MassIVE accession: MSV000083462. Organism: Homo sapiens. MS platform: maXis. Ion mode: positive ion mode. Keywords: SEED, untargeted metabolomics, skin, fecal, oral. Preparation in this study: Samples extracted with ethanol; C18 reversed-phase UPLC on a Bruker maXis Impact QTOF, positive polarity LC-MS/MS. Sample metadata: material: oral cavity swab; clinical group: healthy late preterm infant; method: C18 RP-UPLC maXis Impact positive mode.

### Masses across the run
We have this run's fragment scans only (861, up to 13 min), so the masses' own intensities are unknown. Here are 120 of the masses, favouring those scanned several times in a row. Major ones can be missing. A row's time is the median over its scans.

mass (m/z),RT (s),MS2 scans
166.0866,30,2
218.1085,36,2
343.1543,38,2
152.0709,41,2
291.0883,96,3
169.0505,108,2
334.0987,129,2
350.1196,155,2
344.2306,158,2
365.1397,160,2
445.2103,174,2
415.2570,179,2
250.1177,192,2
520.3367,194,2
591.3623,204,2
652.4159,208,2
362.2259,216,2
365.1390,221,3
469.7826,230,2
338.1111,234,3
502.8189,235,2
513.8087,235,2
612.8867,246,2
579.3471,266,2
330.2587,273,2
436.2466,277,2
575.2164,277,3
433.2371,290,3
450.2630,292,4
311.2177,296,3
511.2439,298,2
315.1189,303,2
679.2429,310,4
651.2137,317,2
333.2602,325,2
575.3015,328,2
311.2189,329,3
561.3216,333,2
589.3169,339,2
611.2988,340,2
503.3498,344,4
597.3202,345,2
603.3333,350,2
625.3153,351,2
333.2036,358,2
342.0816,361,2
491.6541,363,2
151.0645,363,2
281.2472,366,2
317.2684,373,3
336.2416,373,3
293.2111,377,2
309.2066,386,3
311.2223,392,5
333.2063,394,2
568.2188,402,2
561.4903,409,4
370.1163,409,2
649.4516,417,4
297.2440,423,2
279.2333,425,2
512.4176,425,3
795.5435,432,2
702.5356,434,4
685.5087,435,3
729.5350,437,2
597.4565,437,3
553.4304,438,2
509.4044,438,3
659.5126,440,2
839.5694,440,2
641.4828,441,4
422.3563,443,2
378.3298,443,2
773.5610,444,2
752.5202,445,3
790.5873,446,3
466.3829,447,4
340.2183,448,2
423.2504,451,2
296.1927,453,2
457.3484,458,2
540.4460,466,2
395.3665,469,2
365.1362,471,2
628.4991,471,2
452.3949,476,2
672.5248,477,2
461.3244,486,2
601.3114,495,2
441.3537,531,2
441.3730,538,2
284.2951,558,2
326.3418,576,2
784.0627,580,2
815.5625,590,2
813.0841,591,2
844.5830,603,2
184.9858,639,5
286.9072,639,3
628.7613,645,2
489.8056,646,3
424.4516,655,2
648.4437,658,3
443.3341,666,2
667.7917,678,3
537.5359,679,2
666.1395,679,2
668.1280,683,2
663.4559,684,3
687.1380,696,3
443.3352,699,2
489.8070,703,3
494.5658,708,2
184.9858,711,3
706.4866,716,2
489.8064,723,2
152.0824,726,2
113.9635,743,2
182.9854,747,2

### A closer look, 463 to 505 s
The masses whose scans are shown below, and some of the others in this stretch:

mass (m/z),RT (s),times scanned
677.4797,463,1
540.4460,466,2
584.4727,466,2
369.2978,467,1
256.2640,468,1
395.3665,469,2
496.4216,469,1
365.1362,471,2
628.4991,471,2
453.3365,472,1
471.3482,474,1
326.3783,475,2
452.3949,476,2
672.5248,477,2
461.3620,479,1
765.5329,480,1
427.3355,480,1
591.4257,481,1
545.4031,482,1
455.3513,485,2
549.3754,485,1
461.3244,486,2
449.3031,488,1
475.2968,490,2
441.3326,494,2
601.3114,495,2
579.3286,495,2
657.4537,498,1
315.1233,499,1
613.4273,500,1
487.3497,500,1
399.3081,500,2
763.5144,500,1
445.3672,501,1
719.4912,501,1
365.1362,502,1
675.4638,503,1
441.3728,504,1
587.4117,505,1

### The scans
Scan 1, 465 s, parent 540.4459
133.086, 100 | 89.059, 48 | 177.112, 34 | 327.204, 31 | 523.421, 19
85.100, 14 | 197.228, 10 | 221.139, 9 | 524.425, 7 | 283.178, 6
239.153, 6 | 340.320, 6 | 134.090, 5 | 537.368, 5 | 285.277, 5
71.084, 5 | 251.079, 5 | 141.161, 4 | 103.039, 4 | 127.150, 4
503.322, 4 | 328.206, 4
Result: Best ion formula, uncertain: C28H62NO8+. This scan alone may not settle the call. Confidence 0.63.
Candidates for C28H58O8 [M+NH4]+, with the chance of each: CCCCCCCCCCCCCCOCCOCCOCCOCCOCCOCCOCCO: 21%; CCCCCCCCOCCOCCOCCOCCOCCOCCOCCOCCCCCC: 7%; not listed: 72%
Fragment ions: m/z 85.100 C6H13+; m/z 103.039 C4H7O3+; m/z 127.150 C9H19+; m/z 197.228 C14H29+; m/z 283.178 C12H27O7+; m/z 327.204 C14H31O8+; m/z 523.421 C28H59O8+

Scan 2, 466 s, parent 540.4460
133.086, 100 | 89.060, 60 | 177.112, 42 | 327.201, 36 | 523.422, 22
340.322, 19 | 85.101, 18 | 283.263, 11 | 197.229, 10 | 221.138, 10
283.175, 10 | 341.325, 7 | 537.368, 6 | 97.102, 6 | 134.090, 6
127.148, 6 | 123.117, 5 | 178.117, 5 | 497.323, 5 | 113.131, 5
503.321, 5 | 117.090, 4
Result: Tentatively CCCCCCCCCCCCCCOCCOCCOCCOCCOCCOCCOCCO or a related isomer (C28H58O8, [M+NH4]+). Confidence 0.51. Class: Organooxygen compounds.
Fragment ions: m/z 85.101 C6H13+; m/z 97.102 C7H13+; m/z 117.090 C6H13O2+; m/z 123.117 C9H15+; m/z 127.148 C9H19+; m/z 197.229 C14H29+; m/z 283.175 C12H27O7+; m/z 283.263 C18H35O2+; m/z 327.201 C14H31O8+; m/z 523.422 C28H59O8+

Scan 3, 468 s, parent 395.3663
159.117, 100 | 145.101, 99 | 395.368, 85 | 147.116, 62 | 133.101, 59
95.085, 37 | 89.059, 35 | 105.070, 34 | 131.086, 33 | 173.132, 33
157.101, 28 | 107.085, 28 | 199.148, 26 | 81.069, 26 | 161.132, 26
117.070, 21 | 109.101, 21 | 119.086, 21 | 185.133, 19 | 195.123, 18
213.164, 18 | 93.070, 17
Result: Best ion formula, uncertain: C29H47+. Confidence 0.88. Class: Steroids and steroid derivatives.
Candidates, with the chance of each: Ikshusterol, CCC(CCC(C)C1CCC2C3C(O)C=C4CC(O)CCC4(C)C3CCC12C)C(C)C as [M+H-2H2O]+: 19%; Stigmast-4-ene-3,6-diol, CCC(CCC(C)C1CCC2C3CC(O)C4=CC(O)CCC4(C)C3CCC12C)C(C)C as [M+H-2H2O]+: 4%; CCC(CCC(C)C1CCC2C3C=CC4=CC=CCC4(C)C3CCC12C)C(C)C as [M+H]+: 4%; not listed: 73%
Fragment ions: m/z 81.069 C6H9+; m/z 93.070 C7H9+; m/z 95.085 C7H11+; m/z 105.070 C8H9+; m/z 107.085 C8H11+; m/z 109.101 C8H13+; m/z 117.070 C9H9+; m/z 119.086 C9H11+; m/z 131.086 C10H11+; m/z 133.101 C10H13+; m/z 145.101 C11H13+; m/z 147.116 C11H15+; m/z 157.101 C12H13+; m/z 159.117 C12H15+; m/z 161.132 C12H17+; m/z 173.132 C13H17+; m/z 185.133 C14H17+; m/z 199.148 C15H19+; m/z 213.164 C16H21+; m/z 395.368 C29H47+ precursor

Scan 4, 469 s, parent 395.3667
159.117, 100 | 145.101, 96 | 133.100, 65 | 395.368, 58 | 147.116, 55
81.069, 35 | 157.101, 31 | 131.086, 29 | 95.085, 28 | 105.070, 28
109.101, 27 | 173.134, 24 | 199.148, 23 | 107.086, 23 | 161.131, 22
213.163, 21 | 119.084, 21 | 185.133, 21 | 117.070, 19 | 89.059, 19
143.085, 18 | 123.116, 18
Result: Best ion formula, uncertain: C29H47+. Confidence 0.88. Class: Steroids and steroid derivatives.
Candidates, with the chance of each: Ikshusterol, CCC(CCC(C)C1CCC2C3C(O)C=C4CC(O)CCC4(C)C3CCC12C)C(C)C as [M+H-2H2O]+: 19%; Stigmast-4-ene-3,6-diol, CCC(CCC(C)C1CCC2C3CC(O)C4=CC(O)CCC4(C)C3CCC12C)C(C)C as [M+H-2H2O]+: 4%; CCC(CCC(C)C1CCC2C3C=CC4=CC=CCC4(C)C3CCC12C)C(C)C as [M+H]+: 4%; not listed: 73%
Fragment ions: m/z 81.069 C6H9+; m/z 95.085 C7H11+; m/z 105.070 C8H9+; m/z 107.086 C8H11+; m/z 109.101 C8H13+; m/z 117.070 C9H9+; m/z 131.086 C10H11+; m/z 133.100 C10H13+; m/z 143.085 C11H11+; m/z 145.101 C11H13+; m/z 147.116 C11H15+; m/z 157.101 C12H13+; m/z 159.117 C12H15+; m/z 173.134 C13H17+; m/z 185.133 C14H17+; m/z 199.148 C15H19+; m/z 213.163 C16H21+; m/z 395.368 C29H47+ precursor

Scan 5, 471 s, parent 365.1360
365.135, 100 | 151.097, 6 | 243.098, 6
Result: Likely formula C20H22O5 ([M+Na]+, ion C20H22NaO5+). Confidence 0.84. Class: Benzene and substituted derivatives. This scan alone may not settle the call.
Candidates for C20H22O5 [M+Na]+, with the chance of each: Di(propylene glycol) dibenzoate, CC(COCC(C)OC(=O)c1ccccc1)OC(=O)c1ccccc1: 23%; 2-(2-benzoyloxypropoxy)propyl benzoate, CC(COC(=O)c1ccccc1)OCC(C)OC(=O)c1ccccc1: 16%; 3-(3-benzoyloxypropoxy)propyl benzoate, O=C(OCCCOCCCOC(=O)c1ccccc1)c1ccccc1: 12%; 2-(1-benzoyloxypropan-2-yloxy)propyl benzoate, CC(COC(=O)c1ccccc1)OC(C)COC(=O)c1ccccc1: 5%; not listed: 44%
Fragment ions: m/z 151.097 C6H15O4+; m/z 243.098 C13H16NaO3+; m/z 365.135 C20H22NaO5+ precursor

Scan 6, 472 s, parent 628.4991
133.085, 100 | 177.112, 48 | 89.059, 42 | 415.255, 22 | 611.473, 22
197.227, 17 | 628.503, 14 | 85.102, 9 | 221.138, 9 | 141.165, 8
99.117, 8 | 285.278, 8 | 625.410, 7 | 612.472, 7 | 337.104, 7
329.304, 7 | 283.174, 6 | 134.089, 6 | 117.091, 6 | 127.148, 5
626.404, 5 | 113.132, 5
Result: Best ion formula, uncertain: C32H70NO10+. This scan alone may not settle the call. Confidence 0.67.
Candidates for C32H66O10 [M+NH4]+, with the chance of each: CCCCCCCCCCCCCCOCCOCCOCCOCCOCCOCCOCCOCCOCCO: 30%; CCCCCCCCOCCOCCOCCOCCOCCOCCOCCOCCOCCOCCCCCC: 4%; CCCCCCCOCCOCCOCCOCCOCCOCCOCCOCCOCCOCCCCCCC: 3%; not listed: 63%
Fragment ions: m/z 85.102 C6H13+; m/z 89.059 C4H9O2+; m/z 99.117 C7H15+; m/z 113.132 C8H17+; m/z 117.091 C6H13O2+; m/z 127.148 C9H19+; m/z 133.085 C6H13O3+; m/z 141.165 C10H21+; m/z 177.112 C8H17O4+; m/z 197.227 C14H29+; m/z 221.138 C10H21O5+; m/z 283.174 C12H27O7+; m/z 285.278 C18H37O2+; m/z 329.304 C20H41O3+; m/z 415.255 C18H39O10+; m/z 611.473 C32H67O10+; m/z 612.472 C31H66NO10+; m/z 628.503 C32H70NO10+ precursor

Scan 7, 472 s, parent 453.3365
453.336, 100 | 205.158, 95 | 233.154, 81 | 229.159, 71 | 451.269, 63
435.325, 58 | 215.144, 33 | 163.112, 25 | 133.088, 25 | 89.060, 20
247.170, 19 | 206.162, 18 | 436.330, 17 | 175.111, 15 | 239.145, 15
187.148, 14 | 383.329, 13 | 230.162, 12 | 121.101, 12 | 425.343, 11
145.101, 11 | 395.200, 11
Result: Candidate ion formulas, none certain: C25H45N2O5+, score 0.64. If right, neutral C25H44N2O5, [M+H]+. If C25H45N2O5+: peaks explained: 435.325 C25H43N2O4+, 383.329 C22H43N2O3+, 247.170 C16H23O2+, 239.145 C17H19O+, 233.154 C15H21O2+, 229.159 C16H21O+, 215.144 C15H19O+, 205.158 C14H21O+, 187.148 C14H19+, 163.112 C11H15O+, 145.101 C11H13+, 121.101 C9H13+. Precursor loses H2O to 435.325, CO to 425.343.

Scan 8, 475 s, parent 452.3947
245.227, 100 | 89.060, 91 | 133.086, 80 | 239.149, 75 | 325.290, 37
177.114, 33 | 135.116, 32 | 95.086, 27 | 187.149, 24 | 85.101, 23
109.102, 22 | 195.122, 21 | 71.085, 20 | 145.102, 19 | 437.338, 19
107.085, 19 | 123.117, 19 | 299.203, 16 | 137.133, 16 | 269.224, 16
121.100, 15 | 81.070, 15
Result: Tentatively CCCCCCCCCCCCCCOCCOCCOCCOCCOCCO or a related isomer (C24H50O6, [M+NH4]+). Confidence 0.63. Class: Organooxygen compounds. This scan alone may not settle the call.
Fragment ions: m/z 71.085 C5H11+; m/z 81.070 C6H9+; m/z 85.101 C6H13+; m/z 95.086 C7H11+; m/z 107.085 C8H11+; m/z 109.102 C8H13+; m/z 123.117 C9H15+; m/z 137.133 C10H17+; m/z 145.102 C11H13+; m/z 187.149 C14H19+; m/z 195.122 C8H19O5+; m/z 239.149 C10H23O6+; m/z 245.227 C18H29+

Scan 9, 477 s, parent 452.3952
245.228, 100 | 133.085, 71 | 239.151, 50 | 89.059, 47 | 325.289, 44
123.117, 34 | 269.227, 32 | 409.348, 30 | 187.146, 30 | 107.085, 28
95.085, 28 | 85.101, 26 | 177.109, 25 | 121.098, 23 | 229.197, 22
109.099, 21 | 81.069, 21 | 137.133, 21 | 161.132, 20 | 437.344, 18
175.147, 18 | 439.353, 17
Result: Ion formula C24H54NO6+; adduct and structure open. This scan alone may not settle the call.

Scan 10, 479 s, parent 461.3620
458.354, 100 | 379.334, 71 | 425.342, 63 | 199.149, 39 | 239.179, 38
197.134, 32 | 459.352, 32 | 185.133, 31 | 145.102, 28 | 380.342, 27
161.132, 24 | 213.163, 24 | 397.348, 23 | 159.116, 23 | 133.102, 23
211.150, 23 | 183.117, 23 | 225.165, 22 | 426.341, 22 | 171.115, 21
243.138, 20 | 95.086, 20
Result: Likely formula C29H48O4 ([M+H]+, ion C29H49O4+). This scan alone may not settle the call. Confidence 0.71.
Fragment ions: m/z 95.086 C7H11+; m/z 133.102 C10H13+; m/z 145.102 C11H13+; m/z 161.132 C12H17+; m/z 183.117 C14H15+; m/z 185.133 C14H17+; m/z 197.134 C15H17+; m/z 199.149 C15H19+; m/z 211.150 C16H19+; m/z 213.163 C16H21+; m/z 225.165 C17H21+; m/z 239.179 C18H23+; m/z 243.138 C16H19O2+; m/z 379.334 C28H43+; m/z 397.348 C28H45O+; m/z 425.342 C29H45O2+

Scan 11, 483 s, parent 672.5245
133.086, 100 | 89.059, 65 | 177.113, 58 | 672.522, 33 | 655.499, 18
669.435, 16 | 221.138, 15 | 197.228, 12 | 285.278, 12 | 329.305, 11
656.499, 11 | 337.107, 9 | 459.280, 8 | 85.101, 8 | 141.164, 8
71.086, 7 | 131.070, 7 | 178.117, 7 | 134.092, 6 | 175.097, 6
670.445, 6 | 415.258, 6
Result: Likely formula C34H70O11 ([M+NH4]+, ion C34H74NO11+). Confidence 0.87. Class: Organooxygen compounds. This scan alone may not settle the call.
Candidates for C34H70O11 [M+NH4]+, with the chance of each: CCCCCCCCCCCCCCOCCOCCOCCOCCOCCOCCOCCOCCOCCOCCO: 40%; not listed: 60%
Fragment ions: m/z 71.086 C5H11+; m/z 85.101 C6H13+; m/z 89.059 C4H9O2+; m/z 131.070 C6H11O3+; m/z 133.086 C6H13O3+; m/z 141.164 C10H21+; m/z 175.097 C8H15O4+; m/z 177.113 C8H17O4+; m/z 197.228 C14H29+; m/z 221.138 C10H21O5+; m/z 285.278 C18H37O2+; m/z 329.305 C20H41O3+; m/z 415.258 C18H39O10+; m/z 459.280 C20H43O11+; m/z 655.499 C34H71O11+; m/z 656.499 C33H70NO11+; m/z 672.522 C34H74NO11+ precursor

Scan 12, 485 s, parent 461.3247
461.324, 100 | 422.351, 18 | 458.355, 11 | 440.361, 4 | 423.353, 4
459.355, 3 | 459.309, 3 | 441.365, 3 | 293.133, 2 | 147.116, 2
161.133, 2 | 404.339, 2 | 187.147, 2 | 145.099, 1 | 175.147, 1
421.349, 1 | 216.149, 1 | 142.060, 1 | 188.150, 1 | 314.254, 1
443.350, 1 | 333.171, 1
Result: Small ions: 161.133 C12H17+.

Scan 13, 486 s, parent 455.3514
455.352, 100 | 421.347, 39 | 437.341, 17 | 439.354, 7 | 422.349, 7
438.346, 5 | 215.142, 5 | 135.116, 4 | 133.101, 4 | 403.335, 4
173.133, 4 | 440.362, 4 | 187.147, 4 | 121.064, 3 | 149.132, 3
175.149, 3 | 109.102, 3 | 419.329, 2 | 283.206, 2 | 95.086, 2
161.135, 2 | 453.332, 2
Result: Likely formula C30H46O3 ([M+H]+, ion C30H47O3+).

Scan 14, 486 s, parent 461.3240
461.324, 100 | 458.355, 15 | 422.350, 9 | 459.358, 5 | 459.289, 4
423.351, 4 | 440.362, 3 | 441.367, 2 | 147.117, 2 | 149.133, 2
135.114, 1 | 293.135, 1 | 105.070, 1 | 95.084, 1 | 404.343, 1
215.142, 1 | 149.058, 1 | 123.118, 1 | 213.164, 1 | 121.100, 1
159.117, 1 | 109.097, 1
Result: Small ions: 159.117 C12H15+, 149.133 C11H17+, 123.118 C9H15+, 105.070 C8H9+.

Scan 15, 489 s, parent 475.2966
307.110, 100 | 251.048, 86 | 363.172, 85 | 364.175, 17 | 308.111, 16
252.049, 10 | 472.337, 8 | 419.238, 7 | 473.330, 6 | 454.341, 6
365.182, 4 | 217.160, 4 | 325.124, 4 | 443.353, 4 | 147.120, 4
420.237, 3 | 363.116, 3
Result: [M+H]+ of C28H43O4P; best candidate, uncertain: bis(2,4-ditert-butylphenyl) hydrogen phosphate, CC(C)(C)c1ccc(OP(=O)(O)Oc2ccc(C(C)(C)C)cc2C(C)(C)C)c(C(C)(C)C)c1. Confidence 0.56. Class: Organic phosphoric acids and derivatives.
Candidates for C28H43O4P [M+H]+, with the chance of each: bis(2,4-ditert-butylphenyl) hydrogen phosphate, CC(C)(C)c1ccc(OP(=O)(O)Oc2ccc(C(C)(C)C)cc2C(C)(C)C)c(C(C)(C)C)c1: 56%; not listed: 44%
Fragment ions: m/z 251.048 C12H12O4P+; m/z 307.110 C16H20O4P+; m/z 363.172 C20H28O4P+; m/z 419.238 C24H36O4P+

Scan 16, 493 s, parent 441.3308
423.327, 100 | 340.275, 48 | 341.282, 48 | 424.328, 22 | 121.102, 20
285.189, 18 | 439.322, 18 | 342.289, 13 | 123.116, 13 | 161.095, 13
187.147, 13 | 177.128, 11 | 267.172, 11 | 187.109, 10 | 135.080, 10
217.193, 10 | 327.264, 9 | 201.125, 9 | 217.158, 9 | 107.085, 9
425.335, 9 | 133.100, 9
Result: Small ions: 121.102 C9H13+.

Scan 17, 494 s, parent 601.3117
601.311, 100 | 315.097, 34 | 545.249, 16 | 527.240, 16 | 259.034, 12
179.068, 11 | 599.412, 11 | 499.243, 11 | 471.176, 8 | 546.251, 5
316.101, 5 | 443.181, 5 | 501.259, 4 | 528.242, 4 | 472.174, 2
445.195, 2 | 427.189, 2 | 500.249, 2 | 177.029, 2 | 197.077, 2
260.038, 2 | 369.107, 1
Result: Likely formula C28H51O10P ([M+Na]+, ion C28H51NaO10P+). Confidence 0.84.
Fragment ions: m/z 177.029 C4H11NaO4P+; m/z 179.068 C8H12NaO3+; m/z 259.034 C8H13NaO6P+; m/z 369.107 C15H23NaO7P+; m/z 427.189 C19H33NaO7P+; m/z 443.181 C19H33NaO8P+; m/z 445.195 C19H35NaO8P+; m/z 471.176 C20H33NaO9P+; m/z 499.243 C23H41NaO8P+; m/z 527.240 C24H41NaO9P+; m/z 545.249 C24H43NaO10P+; m/z 601.311 C28H51NaO10P+ precursor

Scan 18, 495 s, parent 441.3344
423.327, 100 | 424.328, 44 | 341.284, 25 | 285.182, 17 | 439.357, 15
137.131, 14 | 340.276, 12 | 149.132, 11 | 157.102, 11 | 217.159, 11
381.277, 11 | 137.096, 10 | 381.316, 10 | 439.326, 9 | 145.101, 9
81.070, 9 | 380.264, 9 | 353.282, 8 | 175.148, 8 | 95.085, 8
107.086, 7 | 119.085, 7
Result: Best ion formula, uncertain: C24H45N2O5+. Confidence 0.54.
Fragment ions: m/z 81.070 C6H9+; m/z 95.085 C7H11+; m/z 107.086 C8H11+; m/z 119.085 C9H11+; m/z 137.096 C9H13O+; m/z 145.101 C11H13+; m/z 149.132 C11H17+; m/z 157.102 C12H13+; m/z 175.148 C13H19+; m/z 217.159 C15H21O+; m/z 285.182 C14H25N2O4+; m/z 341.284 C19H37N2O3+; m/z 353.282 C20H37N2O3+; m/z 381.277 C21H37N2O4+; m/z 423.327 C24H43N2O4+

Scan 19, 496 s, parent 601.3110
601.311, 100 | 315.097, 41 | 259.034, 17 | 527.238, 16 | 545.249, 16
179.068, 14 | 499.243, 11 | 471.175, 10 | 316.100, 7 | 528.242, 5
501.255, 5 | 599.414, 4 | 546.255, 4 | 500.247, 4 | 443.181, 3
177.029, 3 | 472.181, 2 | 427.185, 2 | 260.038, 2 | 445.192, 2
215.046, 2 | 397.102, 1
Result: Likely formula C28H51O10P ([M+Na]+, ion C28H51NaO10P+). Confidence 0.85.
Fragment ions: m/z 177.029 C4H11NaO4P+; m/z 179.068 C8H12NaO3+; m/z 259.034 C8H13NaO6P+; m/z 427.185 C19H33NaO7P+; m/z 443.181 C19H33NaO8P+; m/z 471.175 C20H33NaO9P+; m/z 499.243 C23H41NaO8P+; m/z 527.238 C24H41NaO9P+; m/z 545.249 C24H43NaO10P+; m/z 601.311 C28H51NaO10P+ precursor

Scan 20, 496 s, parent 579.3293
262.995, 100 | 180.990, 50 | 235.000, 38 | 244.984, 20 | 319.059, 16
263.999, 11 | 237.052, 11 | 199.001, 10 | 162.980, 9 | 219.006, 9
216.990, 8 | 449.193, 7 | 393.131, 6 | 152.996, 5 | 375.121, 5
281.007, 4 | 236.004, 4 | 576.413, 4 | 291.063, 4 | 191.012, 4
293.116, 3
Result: Comes out with scan 17, and together they fit one molecule, C28H51O10P, as [M+Na]+ there and [M+H]+ here. The ion is then C28H52O10P+.
Fragment ions: m/z 152.996 C3H6O5P+; m/z 162.980 C4H4O5P+; m/z 180.990 C4H6O6P+; m/z 199.001 C4H8O7P+; m/z 216.990 C7H6O6P+; m/z 219.006 C7H8O6P+; m/z 235.000 C7H8O7P+; m/z 237.052 C8H14O6P+; m/z 244.984 C8H6O7P+; m/z 262.995 C8H8O8P+; m/z 281.007 C8H10O9P+; m/z 393.131 C16H26O9P+; m/z 449.193 C20H34O9P+

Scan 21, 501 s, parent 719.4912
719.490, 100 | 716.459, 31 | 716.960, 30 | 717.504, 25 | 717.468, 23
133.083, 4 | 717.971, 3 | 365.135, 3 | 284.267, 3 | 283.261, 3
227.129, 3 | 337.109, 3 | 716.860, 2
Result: Best ion formula, uncertain: C36H72NaO12+. Some main peaks are unassigned, so the spectrum may be mixed.

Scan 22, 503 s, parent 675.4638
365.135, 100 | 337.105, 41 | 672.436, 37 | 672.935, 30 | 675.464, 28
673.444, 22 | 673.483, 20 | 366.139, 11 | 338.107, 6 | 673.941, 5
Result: Best ion formula, uncertain: C34H68NaO11+. Another ion of the same compound would help confirm this.

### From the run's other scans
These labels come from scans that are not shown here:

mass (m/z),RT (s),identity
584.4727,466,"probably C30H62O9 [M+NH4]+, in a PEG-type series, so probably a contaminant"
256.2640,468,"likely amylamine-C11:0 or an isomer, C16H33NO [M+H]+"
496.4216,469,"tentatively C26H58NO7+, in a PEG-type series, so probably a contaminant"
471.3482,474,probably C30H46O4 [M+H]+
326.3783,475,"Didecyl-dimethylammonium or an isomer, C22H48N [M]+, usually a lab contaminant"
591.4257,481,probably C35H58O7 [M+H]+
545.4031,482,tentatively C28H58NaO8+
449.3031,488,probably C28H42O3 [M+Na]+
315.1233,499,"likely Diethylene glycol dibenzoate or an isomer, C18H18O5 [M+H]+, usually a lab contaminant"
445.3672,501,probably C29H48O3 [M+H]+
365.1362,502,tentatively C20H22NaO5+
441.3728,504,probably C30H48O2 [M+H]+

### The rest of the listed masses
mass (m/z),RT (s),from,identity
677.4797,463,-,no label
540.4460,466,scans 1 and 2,"tentatively CCCCCCCCCCCCCCOCCOCCOCCOCCOCCOCCOCCO or an isomer, C28H58O8 [M+NH4]+, usually a lab contaminant"
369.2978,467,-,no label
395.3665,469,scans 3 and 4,tentatively C29H47+
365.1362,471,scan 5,probably C20H22O5 [M+Na]+
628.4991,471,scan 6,"tentatively C32H70NO10+, in a PEG-type series, so probably a contaminant"
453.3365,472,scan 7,no label
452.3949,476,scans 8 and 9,"tentatively CCCCCCCCCCCCCCOCCOCCOCCOCCOCCO or an isomer, C24H50O6 [M+NH4]+, usually a lab contaminant"
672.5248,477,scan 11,"probably C34H70O11 [M+NH4]+, in a PEG-type series, so probably a contaminant"
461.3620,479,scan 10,probably C29H48O4 [M+H]+
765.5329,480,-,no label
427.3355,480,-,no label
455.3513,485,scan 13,probably C30H46O3 [M+H]+
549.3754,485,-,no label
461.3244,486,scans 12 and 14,no label
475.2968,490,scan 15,"tentatively bis(2,4-ditert-butylphenyl) hydrogen phosphate, C28H43O4P [M+H]+, usually a lab contaminant"
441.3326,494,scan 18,tentatively C24H45N2O5+
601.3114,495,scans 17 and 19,probably C28H51O10P [M+Na]+
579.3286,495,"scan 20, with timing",probably [M+H]+ of the molecule that gives 601.3114 (C28H51O10P)
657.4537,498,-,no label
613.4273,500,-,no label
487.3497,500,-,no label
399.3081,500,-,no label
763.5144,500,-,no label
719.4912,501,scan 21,tentatively C36H72NaO12+ (the spectrum may be mixed)
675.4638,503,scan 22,tentatively C34H68NaO11+
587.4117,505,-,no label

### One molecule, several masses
- At 495 s, 2 masses probably come from one molecule, C28H51O10P: 601.3114 [M+Na]+ and 579.3286 [M+H]+.